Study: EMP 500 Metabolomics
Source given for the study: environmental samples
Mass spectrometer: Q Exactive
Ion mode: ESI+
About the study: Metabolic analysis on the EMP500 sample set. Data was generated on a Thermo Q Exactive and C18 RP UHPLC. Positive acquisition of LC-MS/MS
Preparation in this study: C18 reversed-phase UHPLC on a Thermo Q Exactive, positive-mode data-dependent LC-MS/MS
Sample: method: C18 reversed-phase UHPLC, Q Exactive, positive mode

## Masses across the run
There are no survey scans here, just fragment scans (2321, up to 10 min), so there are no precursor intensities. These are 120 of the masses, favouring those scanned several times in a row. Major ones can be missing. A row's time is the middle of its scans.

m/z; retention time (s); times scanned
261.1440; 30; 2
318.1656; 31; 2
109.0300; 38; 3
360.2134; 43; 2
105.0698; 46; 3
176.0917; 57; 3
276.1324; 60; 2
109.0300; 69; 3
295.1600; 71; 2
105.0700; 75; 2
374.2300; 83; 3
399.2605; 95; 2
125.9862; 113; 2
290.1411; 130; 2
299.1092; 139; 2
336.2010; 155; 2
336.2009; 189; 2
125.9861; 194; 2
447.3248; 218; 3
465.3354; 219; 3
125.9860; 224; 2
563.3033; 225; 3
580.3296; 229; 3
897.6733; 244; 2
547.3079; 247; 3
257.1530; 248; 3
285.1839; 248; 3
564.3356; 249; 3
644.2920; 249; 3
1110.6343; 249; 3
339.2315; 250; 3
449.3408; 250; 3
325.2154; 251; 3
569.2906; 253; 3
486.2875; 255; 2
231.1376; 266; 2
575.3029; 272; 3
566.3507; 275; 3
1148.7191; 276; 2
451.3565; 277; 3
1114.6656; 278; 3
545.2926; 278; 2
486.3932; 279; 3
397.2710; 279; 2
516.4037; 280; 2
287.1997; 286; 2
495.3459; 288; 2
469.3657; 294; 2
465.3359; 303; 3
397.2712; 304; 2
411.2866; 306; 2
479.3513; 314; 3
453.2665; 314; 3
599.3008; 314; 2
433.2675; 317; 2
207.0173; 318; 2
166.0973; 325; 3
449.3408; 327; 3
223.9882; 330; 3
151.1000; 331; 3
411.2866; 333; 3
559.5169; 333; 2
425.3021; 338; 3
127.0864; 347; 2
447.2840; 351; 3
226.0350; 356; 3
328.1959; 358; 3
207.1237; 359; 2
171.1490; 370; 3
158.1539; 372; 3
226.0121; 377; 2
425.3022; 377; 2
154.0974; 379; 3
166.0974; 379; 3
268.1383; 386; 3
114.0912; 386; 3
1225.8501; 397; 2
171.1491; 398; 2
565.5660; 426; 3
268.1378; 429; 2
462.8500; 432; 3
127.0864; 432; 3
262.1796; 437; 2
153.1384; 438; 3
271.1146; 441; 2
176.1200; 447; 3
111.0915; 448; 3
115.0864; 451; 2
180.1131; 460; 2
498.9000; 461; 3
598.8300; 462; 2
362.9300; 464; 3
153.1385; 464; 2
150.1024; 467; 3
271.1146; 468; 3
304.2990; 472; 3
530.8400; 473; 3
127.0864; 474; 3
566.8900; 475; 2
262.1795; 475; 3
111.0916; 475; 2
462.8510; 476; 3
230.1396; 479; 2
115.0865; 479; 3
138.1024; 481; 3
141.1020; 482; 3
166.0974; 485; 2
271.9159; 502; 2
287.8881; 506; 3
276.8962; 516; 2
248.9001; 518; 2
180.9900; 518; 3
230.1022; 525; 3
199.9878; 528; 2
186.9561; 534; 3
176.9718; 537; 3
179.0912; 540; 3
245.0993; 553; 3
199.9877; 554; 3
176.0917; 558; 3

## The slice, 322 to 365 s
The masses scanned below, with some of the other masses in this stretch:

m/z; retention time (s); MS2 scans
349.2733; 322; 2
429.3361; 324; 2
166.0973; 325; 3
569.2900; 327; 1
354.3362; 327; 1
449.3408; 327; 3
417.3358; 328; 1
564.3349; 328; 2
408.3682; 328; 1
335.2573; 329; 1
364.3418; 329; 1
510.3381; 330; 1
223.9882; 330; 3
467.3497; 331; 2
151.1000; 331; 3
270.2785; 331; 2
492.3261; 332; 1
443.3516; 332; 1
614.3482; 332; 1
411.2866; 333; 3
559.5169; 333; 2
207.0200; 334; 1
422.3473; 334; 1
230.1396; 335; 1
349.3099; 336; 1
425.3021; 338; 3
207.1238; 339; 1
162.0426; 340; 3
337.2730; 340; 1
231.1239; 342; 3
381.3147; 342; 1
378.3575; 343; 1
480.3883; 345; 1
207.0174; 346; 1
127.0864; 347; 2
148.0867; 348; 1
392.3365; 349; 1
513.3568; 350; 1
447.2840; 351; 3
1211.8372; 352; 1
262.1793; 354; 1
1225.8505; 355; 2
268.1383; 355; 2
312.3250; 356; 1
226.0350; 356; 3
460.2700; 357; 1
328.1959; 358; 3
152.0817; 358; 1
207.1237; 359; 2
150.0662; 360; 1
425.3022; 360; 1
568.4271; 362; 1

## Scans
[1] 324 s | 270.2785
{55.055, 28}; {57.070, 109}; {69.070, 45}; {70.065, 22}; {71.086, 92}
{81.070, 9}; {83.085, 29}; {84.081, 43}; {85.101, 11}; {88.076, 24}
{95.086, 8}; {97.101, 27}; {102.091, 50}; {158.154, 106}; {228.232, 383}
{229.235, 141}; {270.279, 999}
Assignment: Likely formula C17H35NO ([M+H]+, ion C17H36NO+).
Assigned peaks: 55.055 C4H7+; 57.070 C4H9+; 69.070 C5H9+; 70.065 C4H8N+; 71.086 C5H11+; 83.085 C6H11+; 84.081 C5H10N+; 88.076 C4H10NO+; 97.101 C7H13+; 102.091 C5H12NO+; 158.154 C9H20NO+; 228.232 C14H30NO+ (C3H6 lost); 270.279 precursor

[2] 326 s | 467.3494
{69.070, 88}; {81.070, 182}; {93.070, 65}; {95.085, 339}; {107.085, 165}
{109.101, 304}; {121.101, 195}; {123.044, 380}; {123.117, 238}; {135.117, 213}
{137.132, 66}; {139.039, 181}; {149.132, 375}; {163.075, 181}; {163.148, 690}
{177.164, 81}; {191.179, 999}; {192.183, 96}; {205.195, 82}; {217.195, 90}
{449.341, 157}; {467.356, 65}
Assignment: Best ion formula, uncertain: C31H47O3+.
Assigned peaks: 69.070 C5H9+; 81.070 C6H9+; 93.070 C7H9+; 95.085 C7H11+; 107.085 C8H11+; 109.101 C8H13+; 121.101 C9H13+; 123.044 C7H7O2+; 123.117 C9H15+; 135.117 C10H15+; 137.132 C10H17+; 139.039 C7H7O3+; 149.132 C11H17+; 163.075 C10H11O2+; 163.148 C12H19+; 177.164 C13H21+; 191.179 C14H23+; 205.195 C15H25+; 217.195 C16H25+; 449.341 C31H45O2+ (H2O lost); 467.356 precursor
Chance of each structure for C31H46O3 [M+H]+: CC(=CCC1=CC(=O)C=CC1=O)CCCC(C)C(O)CC1C(C)=CCC2C(C)(C)CCCC12C, p=0.13; CC1=CCC2C(C)(C)CCCC2(C)C1CC(O)C(C)CCCC1(C)C=Cc2cc(O)ccc2O1, p=0.05; not listed, p=0.82

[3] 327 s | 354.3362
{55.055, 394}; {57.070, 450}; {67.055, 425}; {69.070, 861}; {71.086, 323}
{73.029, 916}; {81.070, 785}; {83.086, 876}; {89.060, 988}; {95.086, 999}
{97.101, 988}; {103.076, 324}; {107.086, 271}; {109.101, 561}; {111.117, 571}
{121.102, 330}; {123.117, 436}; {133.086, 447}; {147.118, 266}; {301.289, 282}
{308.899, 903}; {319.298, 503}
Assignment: The ion is C22H44NO2+.
Assigned peaks: 55.055 C4H7+; 57.070 C4H9+; 67.055 C5H7+; 69.070 C5H9+; 71.086 C5H11+; 73.029 C3H5O2+; 81.070 C6H9+; 83.086 C6H11+; 95.086 C7H11+; 97.101 C7H13+; 103.076 C5H11O2+; 107.086 C8H11+; 109.101 C8H13+; 111.117 C8H15+; 121.102 C9H13+; 123.117 C9H15+; 147.118 C11H15+; 301.289 C22H37+ (2 H2O + NH3 lost); 319.298 C22H39O+ (H2O + NH3 lost)

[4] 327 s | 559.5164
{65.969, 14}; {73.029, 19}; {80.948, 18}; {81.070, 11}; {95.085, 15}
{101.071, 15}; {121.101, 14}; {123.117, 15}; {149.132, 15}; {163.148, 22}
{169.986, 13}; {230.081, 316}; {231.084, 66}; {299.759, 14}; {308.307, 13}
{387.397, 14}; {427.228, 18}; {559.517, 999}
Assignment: The ion is C34H68N2NaO2+. Another ion of the same compound would help confirm this.

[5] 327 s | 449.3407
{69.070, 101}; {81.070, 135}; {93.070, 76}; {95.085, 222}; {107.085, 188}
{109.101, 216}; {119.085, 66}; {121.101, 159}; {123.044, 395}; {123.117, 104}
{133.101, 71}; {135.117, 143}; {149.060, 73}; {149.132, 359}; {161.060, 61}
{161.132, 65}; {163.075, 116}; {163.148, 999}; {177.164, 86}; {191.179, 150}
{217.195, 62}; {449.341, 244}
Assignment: Best ion formula, uncertain: C31H45O2+. Likely class: Prenol lipids.
Assigned peaks: 69.070 C5H9+; 81.070 C6H9+; 93.070 C7H9+; 95.085 C7H11+; 107.085 C8H11+; 109.101 C8H13+; 119.085 C9H11+; 121.101 C9H13+; 123.044 C7H7O2+; 123.117 C9H15+; 133.101 C10H13+; 135.117 C10H15+; 149.060 C9H9O2+; 149.132 C11H17+; 161.060 C10H9O2+; 161.132 C12H17+; 163.075 C10H11O2+; 163.148 C12H19+; 177.164 C13H21+; 191.179 C14H23+; 217.195 C16H25+; 449.341 precursor

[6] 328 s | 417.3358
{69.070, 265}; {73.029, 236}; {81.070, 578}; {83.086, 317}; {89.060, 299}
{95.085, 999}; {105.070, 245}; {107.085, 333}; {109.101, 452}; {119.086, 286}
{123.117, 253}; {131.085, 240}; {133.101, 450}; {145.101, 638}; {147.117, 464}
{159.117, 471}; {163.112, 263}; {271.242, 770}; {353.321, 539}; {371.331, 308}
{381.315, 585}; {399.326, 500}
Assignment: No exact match. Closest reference: cholestan-6-oxo-3,5-diol (LMST01010126), CC(C)CCCC(C)C1CCC2C3CC(=O)C4(O)CC(O)CCC4(C)C3CCC12C ([M+H-H2O]+ 401.3414), shifted by +15.9949 (+O). Ion formula C27H45O3+. Treat the relationship as a lead only.
Assigned peaks: 69.070 C5H9+; 81.070 C6H9+; 83.086 C6H11+; 95.085 C7H11+; 105.070 C8H9+; 107.085 C8H11+; 109.101 C8H13+; 119.086 C9H11+; 123.117 C9H15+; 131.085 C10H11+; 133.101 C10H13+; 145.101 C11H13+; 147.117 C11H15+; 159.117 C12H15+; 163.112 C11H15O+; 381.315 C27H41O+ (2 H2O lost); 399.326 C27H43O2+ (H2O lost)

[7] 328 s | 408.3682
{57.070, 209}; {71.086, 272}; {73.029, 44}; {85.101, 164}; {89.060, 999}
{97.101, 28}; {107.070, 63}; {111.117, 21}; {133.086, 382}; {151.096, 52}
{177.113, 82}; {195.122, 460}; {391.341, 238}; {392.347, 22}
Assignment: Tentatively 2-[2-[2-(2-tetradecoxyethoxy)ethoxy]ethoxy]ethanol, CCCCCCCCCCCCCCOCCOCCOCCOCCO or a related isomer (C22H46O5, [M+NH4]+).
Assigned peaks: 57.070 C4H9+; 71.086 C5H11+; 73.029 C3H5O2+; 85.101 C6H13+; 107.070 C4H11O3+; 151.096 C6H15O4+; 195.122 C8H19O5+; 391.341 C22H47O5+ (NH3 lost)

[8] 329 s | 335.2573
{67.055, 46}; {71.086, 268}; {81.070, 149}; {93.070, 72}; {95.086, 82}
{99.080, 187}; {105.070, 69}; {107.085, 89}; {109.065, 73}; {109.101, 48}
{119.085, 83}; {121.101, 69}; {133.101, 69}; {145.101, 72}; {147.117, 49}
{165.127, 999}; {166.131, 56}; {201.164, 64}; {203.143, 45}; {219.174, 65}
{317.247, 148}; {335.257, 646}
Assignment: Likely formula C21H34O3 ([M+H]+, ion C21H35O3+).
Assigned peaks: 67.055 C5H7+; 71.086 C5H11+; 81.070 C6H9+; 93.070 C7H9+; 95.086 C7H11+; 99.080 C6H11O+; 105.070 C8H9+; 107.085 C8H11+; 109.065 C7H9O+; 109.101 C8H13+; 119.085 C9H11+; 121.101 C9H13+; 133.101 C10H13+; 145.101 C11H13+; 147.117 C11H15+; 165.127 C11H17O+; 201.164 C15H21+; 203.143 C14H19O+; 219.174 C15H23O+; 317.247 C21H33O2+ (H2O lost); 335.257 precursor

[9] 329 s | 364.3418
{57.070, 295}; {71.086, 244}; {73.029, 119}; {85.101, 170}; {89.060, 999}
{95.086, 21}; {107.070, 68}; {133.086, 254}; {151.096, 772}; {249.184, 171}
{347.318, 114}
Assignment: Tentatively 2-[2-(2-tetradecoxyethoxy)ethoxy]ethanol, CCCCCCCCCCCCCCOCCOCCOCCO or a related isomer (C20H42O4, [M+NH4]+). Likely class: Organooxygen compounds.
Assigned peaks: 57.070 C4H9+; 71.086 C5H11+; 73.029 C3H5O2+; 85.101 C6H13+; 107.070 C4H11O3+; 151.096 C6H15O4+

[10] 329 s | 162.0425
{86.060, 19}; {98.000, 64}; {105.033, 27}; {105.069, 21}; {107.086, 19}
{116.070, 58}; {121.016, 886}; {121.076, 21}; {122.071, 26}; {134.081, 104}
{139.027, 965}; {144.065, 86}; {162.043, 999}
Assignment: Likely calcium adduct ion: CaC2H10N4O2+.

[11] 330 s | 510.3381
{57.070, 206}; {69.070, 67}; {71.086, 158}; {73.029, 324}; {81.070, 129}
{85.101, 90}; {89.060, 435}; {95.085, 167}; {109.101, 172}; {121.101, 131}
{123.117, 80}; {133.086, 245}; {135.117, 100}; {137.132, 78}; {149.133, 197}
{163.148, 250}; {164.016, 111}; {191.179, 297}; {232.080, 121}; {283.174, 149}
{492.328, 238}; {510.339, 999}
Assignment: Candidate ion formulas, none certain: C26H49NNaO7+ 0.35. Precursor loses H2O to 492.328. By mass alone: 163.148 C12H19+, 149.133 C11H17+, 137.132 C10H17+, 135.117 C10H15+, 133.086 C6H13O3+, 123.117 C9H15+, 121.101 C9H13+, 109.101 C8H13+, 95.085 C7H11+, 89.060 C4H9O2+, 85.101 C6H13+, 81.070 C6H9+, 73.029 C3H5O2+, 71.086 C5H11+, 69.070 C5H9+, 57.070 C4H9+.

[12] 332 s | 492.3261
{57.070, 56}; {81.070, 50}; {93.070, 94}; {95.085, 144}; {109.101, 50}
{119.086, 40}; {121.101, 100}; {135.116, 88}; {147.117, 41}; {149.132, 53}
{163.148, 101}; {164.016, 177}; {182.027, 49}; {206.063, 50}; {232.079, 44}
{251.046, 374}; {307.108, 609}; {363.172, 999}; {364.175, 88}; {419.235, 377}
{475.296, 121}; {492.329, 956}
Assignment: By mass alone: 163.148 C12H19+, 149.132 C11H17+, 135.116 C10H15+, 121.101 C9H13+, 109.101 C8H13+, 95.085 C7H11+, 93.070 C7H9+, 57.070 C4H9+.

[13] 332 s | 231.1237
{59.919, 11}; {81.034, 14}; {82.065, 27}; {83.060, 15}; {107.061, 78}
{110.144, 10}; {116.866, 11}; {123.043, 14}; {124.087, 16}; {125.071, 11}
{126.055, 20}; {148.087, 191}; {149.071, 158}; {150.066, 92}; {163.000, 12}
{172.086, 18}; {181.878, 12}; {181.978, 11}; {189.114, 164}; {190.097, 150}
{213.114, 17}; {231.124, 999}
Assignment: The ion is C12H15N4O+.
Assigned peaks: 81.034 C5H5O+; 82.065 C5H8N+; 83.060 C4H7N2+; 107.061 C6H7N2+; 124.087 C6H10N3+; 125.071 C6H9N2O+; 148.087 C8H10N3+ (C4H5NO lost); 149.071 C8H9N2O+ (C4H6N2 lost); 150.066 C7H8N3O+ (C5H7N lost); 172.086 C10H10N3+ (C2H5NO lost); 189.114 C10H13N4+ (C2H2O lost); 190.097 C10H12N3O+ (C2H3N lost); 213.114 C12H13N4+ (H2O lost); 231.124 precursor

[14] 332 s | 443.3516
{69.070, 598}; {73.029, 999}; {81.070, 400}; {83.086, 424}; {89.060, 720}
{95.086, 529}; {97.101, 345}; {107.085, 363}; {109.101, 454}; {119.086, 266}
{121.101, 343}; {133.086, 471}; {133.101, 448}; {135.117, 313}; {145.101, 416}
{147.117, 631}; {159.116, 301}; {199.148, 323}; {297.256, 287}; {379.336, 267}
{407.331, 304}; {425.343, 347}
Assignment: The ion is C29H47O3+. This scan alone may not settle the call.
Assigned peaks: 69.070 C5H9+; 73.029 C3H5O2+; 81.070 C6H9+; 83.086 C6H11+; 95.086 C7H11+; 97.101 C7H13+; 107.085 C8H11+; 109.101 C8H13+; 119.086 C9H11+; 121.101 C9H13+; 133.101 C10H13+; 135.117 C10H15+; 145.101 C11H13+; 147.117 C11H15+; 159.116 C12H15+; 199.148 C15H19+; 379.336 C28H43+ (CH2O2 + H2O lost); 407.331 C29H43O+ (2 H2O lost); 425.343 C29H45O2+ (H2O lost)

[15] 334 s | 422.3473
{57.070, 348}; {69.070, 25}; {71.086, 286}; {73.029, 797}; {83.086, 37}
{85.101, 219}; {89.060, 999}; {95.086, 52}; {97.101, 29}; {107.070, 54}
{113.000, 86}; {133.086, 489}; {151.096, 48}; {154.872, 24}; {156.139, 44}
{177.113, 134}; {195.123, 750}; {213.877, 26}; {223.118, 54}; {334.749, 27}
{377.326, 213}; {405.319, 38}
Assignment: Likely formula C22H44O6 ([M+NH4]+, ion C22H48NO6+). Likely class: Carboxylic acids and derivatives.
Assigned peaks: 57.070 C4H9+; 71.086 C5H11+; 73.029 C3H5O2+; 85.101 C6H13+; 95.086 C7H11+; 107.070 C4H11O3+; 151.096 C6H15O4+; 156.139 C9H18NO+; 195.123 C8H19O5+; 223.118 C9H19O6+; 377.326 C21H45O5+ (CH3NO lost)
Chance of each structure for C22H44O6 [M+NH4]+: CCCCCCCCCCCCCOCCOCCOCCOCCOC=O (in silico), p=0.20; not listed, p=0.80

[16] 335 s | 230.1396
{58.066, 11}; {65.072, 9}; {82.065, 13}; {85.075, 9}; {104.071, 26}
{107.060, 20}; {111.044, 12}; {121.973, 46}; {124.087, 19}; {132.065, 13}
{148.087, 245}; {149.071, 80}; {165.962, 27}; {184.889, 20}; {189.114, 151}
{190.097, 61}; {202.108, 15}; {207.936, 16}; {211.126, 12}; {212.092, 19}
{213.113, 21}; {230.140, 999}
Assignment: The ion is C12H16N5+.
Assigned peaks: 58.066 C3H8N+; 82.065 C5H8N+; 107.060 C6H7N2+; 124.087 C6H10N3+; 148.087 C8H10N3+ (C4H6N2 lost); 189.114 C10H13N4+ (C2H3N lost); 213.113 C12H13N4+ (NH3 lost); 230.140 precursor

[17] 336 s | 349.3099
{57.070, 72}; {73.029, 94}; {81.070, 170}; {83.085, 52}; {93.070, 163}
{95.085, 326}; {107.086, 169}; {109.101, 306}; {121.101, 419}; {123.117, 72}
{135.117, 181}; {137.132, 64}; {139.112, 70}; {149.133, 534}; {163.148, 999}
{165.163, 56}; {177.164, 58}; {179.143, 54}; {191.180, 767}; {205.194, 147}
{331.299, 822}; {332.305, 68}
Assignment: The ion is C23H41O2+.
Assigned peaks: 57.070 C4H9+; 73.029 C3H5O2+; 81.070 C6H9+; 83.085 C6H11+; 93.070 C7H9+; 95.085 C7H11+; 107.086 C8H11+; 109.101 C8H13+; 121.101 C9H13+; 123.117 C9H15+; 135.117 C10H15+; 137.132 C10H17+; 139.112 C9H15O+; 149.133 C11H17+; 163.148 C12H19+; 165.163 C12H21+; 177.164 C13H21+; 179.143 C12H19O+; 191.180 C14H23+; 331.299 C23H39O+ (H2O lost)

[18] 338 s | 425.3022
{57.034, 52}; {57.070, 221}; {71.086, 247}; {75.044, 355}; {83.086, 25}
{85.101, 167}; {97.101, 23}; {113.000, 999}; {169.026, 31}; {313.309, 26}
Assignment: Likely formula C21H45O6P ([M+H]+, ion C21H46O6P+).
Assigned peaks: 57.034 C3H5O+; 57.070 C4H9+; 71.086 C5H11+; 75.044 C3H7O2+; 85.101 C6H13+; 113.000 CH6O4P+
Chance of each structure for C21H45O6P [M+H]+: CCCCCCCCCCCCCCCCCOCC(O)COP(=O)(O)OC (in silico), p=0.15; COP(=O)(O)OCC(O)COCCCCCCCCCCCCCCC(C)C (in silico), p=0.03; CCCCCCCC(C)CCCCCCCCOCC(O)COP(=O)(O)OC (in silico), p=0.03; not listed, p=0.79

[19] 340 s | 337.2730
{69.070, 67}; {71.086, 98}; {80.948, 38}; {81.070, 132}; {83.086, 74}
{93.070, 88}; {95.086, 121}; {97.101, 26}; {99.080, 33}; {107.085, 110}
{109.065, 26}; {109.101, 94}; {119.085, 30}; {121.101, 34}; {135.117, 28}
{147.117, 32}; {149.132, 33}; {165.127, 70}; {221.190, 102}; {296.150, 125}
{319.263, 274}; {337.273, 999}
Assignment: Likely formula C21H36O3 ([M+H]+, ion C21H37O3+).
Assigned peaks: 69.070 C5H9+; 71.086 C5H11+; 81.070 C6H9+; 83.086 C6H11+; 93.070 C7H9+; 95.086 C7H11+; 97.101 C7H13+; 99.080 C6H11O+; 107.085 C8H11+; 109.065 C7H9O+; 109.101 C8H13+; 119.085 C9H11+; 121.101 C9H13+; 135.117 C10H15+; 147.117 C11H15+; 149.132 C11H17+; 165.127 C11H17O+; 221.190 C15H25O+; 319.263 C21H35O2+ (H2O lost); 337.273 precursor
Chance of each structure for C21H36O3 [M+H]+: 3-Methyl-5-pentyl-2-furanundecanoic acid, CCCCCc1cc(C)c(CCCCCCCCCCC(=O)O)o1, p=0.10; not listed, p=0.90

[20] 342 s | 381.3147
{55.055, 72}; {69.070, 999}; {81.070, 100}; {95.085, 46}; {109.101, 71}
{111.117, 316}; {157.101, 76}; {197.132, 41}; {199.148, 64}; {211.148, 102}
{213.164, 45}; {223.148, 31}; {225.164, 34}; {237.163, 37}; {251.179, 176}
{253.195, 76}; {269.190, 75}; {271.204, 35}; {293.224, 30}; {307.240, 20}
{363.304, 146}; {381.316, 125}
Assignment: The ion is C27H41O+. Likely class: Steroids and steroid derivatives.
Assigned peaks: 55.055 C4H7+; 69.070 C5H9+; 81.070 C6H9+; 95.085 C7H11+; 109.101 C8H13+; 111.117 C8H15+; 157.101 C12H13+; 197.132 C15H17+; 199.148 C15H19+; 211.148 C16H19+; 213.164 C16H21+; 251.179 C19H23+; 253.195 C19H25+; 269.190 C19H25O+; 363.304 C27H39+ (H2O lost); 381.316 precursor

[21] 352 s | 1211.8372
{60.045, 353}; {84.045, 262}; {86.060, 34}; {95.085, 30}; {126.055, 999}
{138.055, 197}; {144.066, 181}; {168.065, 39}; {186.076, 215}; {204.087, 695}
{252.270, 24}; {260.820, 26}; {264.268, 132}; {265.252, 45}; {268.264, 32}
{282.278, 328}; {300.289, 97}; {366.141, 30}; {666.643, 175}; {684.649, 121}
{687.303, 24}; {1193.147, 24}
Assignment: Tentatively CCCCCCCCCCCCCCCCCCCCCCC(O)C(=O)NC(COC1OC(CO)C(O)C(OC2OC(CO)C(O)C(O)C2NC(C)=O)C1OC1OC(CO)C(O)C(O)C1O)C(O)C(O)CCCCCCCCCCCCCC or a related isomer (C62H118N2O20, [M+H]+).
Assigned peaks: 60.045 C2H6NO+; 84.045 C4H6NO+; 126.055 C6H8NO2+; 138.055 C7H8NO2+; 144.066 C6H10NO3+; 186.076 C8H12NO4+; 204.087 C8H14NO5+; 264.268 C18H34N+; 265.252 C18H33O+; 282.278 C18H36NO+; 300.289 C18H38NO2+

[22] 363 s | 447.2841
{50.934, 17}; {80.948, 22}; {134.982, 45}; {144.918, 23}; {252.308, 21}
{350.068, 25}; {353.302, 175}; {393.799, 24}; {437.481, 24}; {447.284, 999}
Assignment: Probably LPA O-18:0, C21H45O6P, as [M+Na]+. Another ion of the same compound would help confirm this.
Assigned peaks: 134.982 CH5NaO4P+; 353.302 C20H42NaO3+ (CH3O3P lost); 447.284 precursor

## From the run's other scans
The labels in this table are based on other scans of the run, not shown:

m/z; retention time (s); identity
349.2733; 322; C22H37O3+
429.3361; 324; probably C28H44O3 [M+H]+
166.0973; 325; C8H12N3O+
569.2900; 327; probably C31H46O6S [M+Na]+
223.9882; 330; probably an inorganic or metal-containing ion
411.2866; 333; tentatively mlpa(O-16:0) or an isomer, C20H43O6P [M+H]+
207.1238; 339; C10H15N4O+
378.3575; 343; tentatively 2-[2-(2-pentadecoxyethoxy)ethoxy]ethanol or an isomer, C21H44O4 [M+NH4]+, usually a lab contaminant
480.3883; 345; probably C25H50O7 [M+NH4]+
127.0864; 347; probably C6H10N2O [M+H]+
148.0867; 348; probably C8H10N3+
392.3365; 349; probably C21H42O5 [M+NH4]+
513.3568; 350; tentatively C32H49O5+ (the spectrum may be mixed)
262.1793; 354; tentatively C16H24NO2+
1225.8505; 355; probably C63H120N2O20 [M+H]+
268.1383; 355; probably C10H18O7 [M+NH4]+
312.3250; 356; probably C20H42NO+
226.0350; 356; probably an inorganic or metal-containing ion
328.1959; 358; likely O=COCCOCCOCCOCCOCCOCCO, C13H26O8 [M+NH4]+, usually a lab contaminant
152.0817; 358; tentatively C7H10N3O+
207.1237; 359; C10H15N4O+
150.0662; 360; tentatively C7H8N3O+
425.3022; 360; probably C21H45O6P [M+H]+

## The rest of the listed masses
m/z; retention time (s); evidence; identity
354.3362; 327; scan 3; C22H44NO2+
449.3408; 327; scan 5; tentatively C31H45O2+
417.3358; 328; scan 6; C27H45O3+
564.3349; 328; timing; probably [M+NH4]+ of the molecule that gives 569.2900 (C31H46O6S)
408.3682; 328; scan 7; tentatively 2-[2-[2-(2-tetradecoxyethoxy)ethoxy]ethoxy]ethanol or an isomer, C22H46O5 [M+NH4]+, usually a lab contaminant
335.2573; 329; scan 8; probably C21H34O3 [M+H]+
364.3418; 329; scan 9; tentatively 2-[2-(2-tetradecoxyethoxy)ethoxy]ethanol or an isomer, C20H42O4 [M+NH4]+, usually a lab contaminant
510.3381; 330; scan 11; unlabelled
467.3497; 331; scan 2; tentatively C31H47O3+
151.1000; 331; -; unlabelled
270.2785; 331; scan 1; probably C17H35NO [M+H]+
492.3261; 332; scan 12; unlabelled
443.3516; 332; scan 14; probably C29H47O3+
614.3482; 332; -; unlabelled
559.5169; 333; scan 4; probably C34H68N2NaO2+
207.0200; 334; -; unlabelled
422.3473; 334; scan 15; probably C22H44O6 [M+NH4]+
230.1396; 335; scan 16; C12H16N5+
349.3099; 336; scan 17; C23H41O2+
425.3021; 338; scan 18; probably C21H45O6P [M+H]+
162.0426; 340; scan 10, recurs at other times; probably a calcium adduct ion (perhaps background, or a peak's tail)
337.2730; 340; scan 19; probably C21H36O3 [M+H]+
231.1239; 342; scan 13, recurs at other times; C12H15N4O+ (perhaps background, or a peak's tail)
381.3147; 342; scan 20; C27H41O+
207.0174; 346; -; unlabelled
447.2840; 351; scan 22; likely LPA O-18:0, C21H45O6P [M+Na]+
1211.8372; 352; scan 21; tentatively CCCCCCCCCCCCCCCCCCCCCCC(O)C(=O)NC(COC1OC(CO)C(O)C(OC2OC(CO)C(O)C(O)C2NC(C)=O)C1OC1OC(CO)C(O)C(O)C1O)C(O)C(O)CCCCCCCCCCCCCC or an isomer, C62H118N2O20 [M+H]+
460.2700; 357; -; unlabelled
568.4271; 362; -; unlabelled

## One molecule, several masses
- At 327 s, 2 masses probably come from one molecule, C31H46O6S: 569.2900 [M+Na]+ and 564.3349 [M+NH4]+.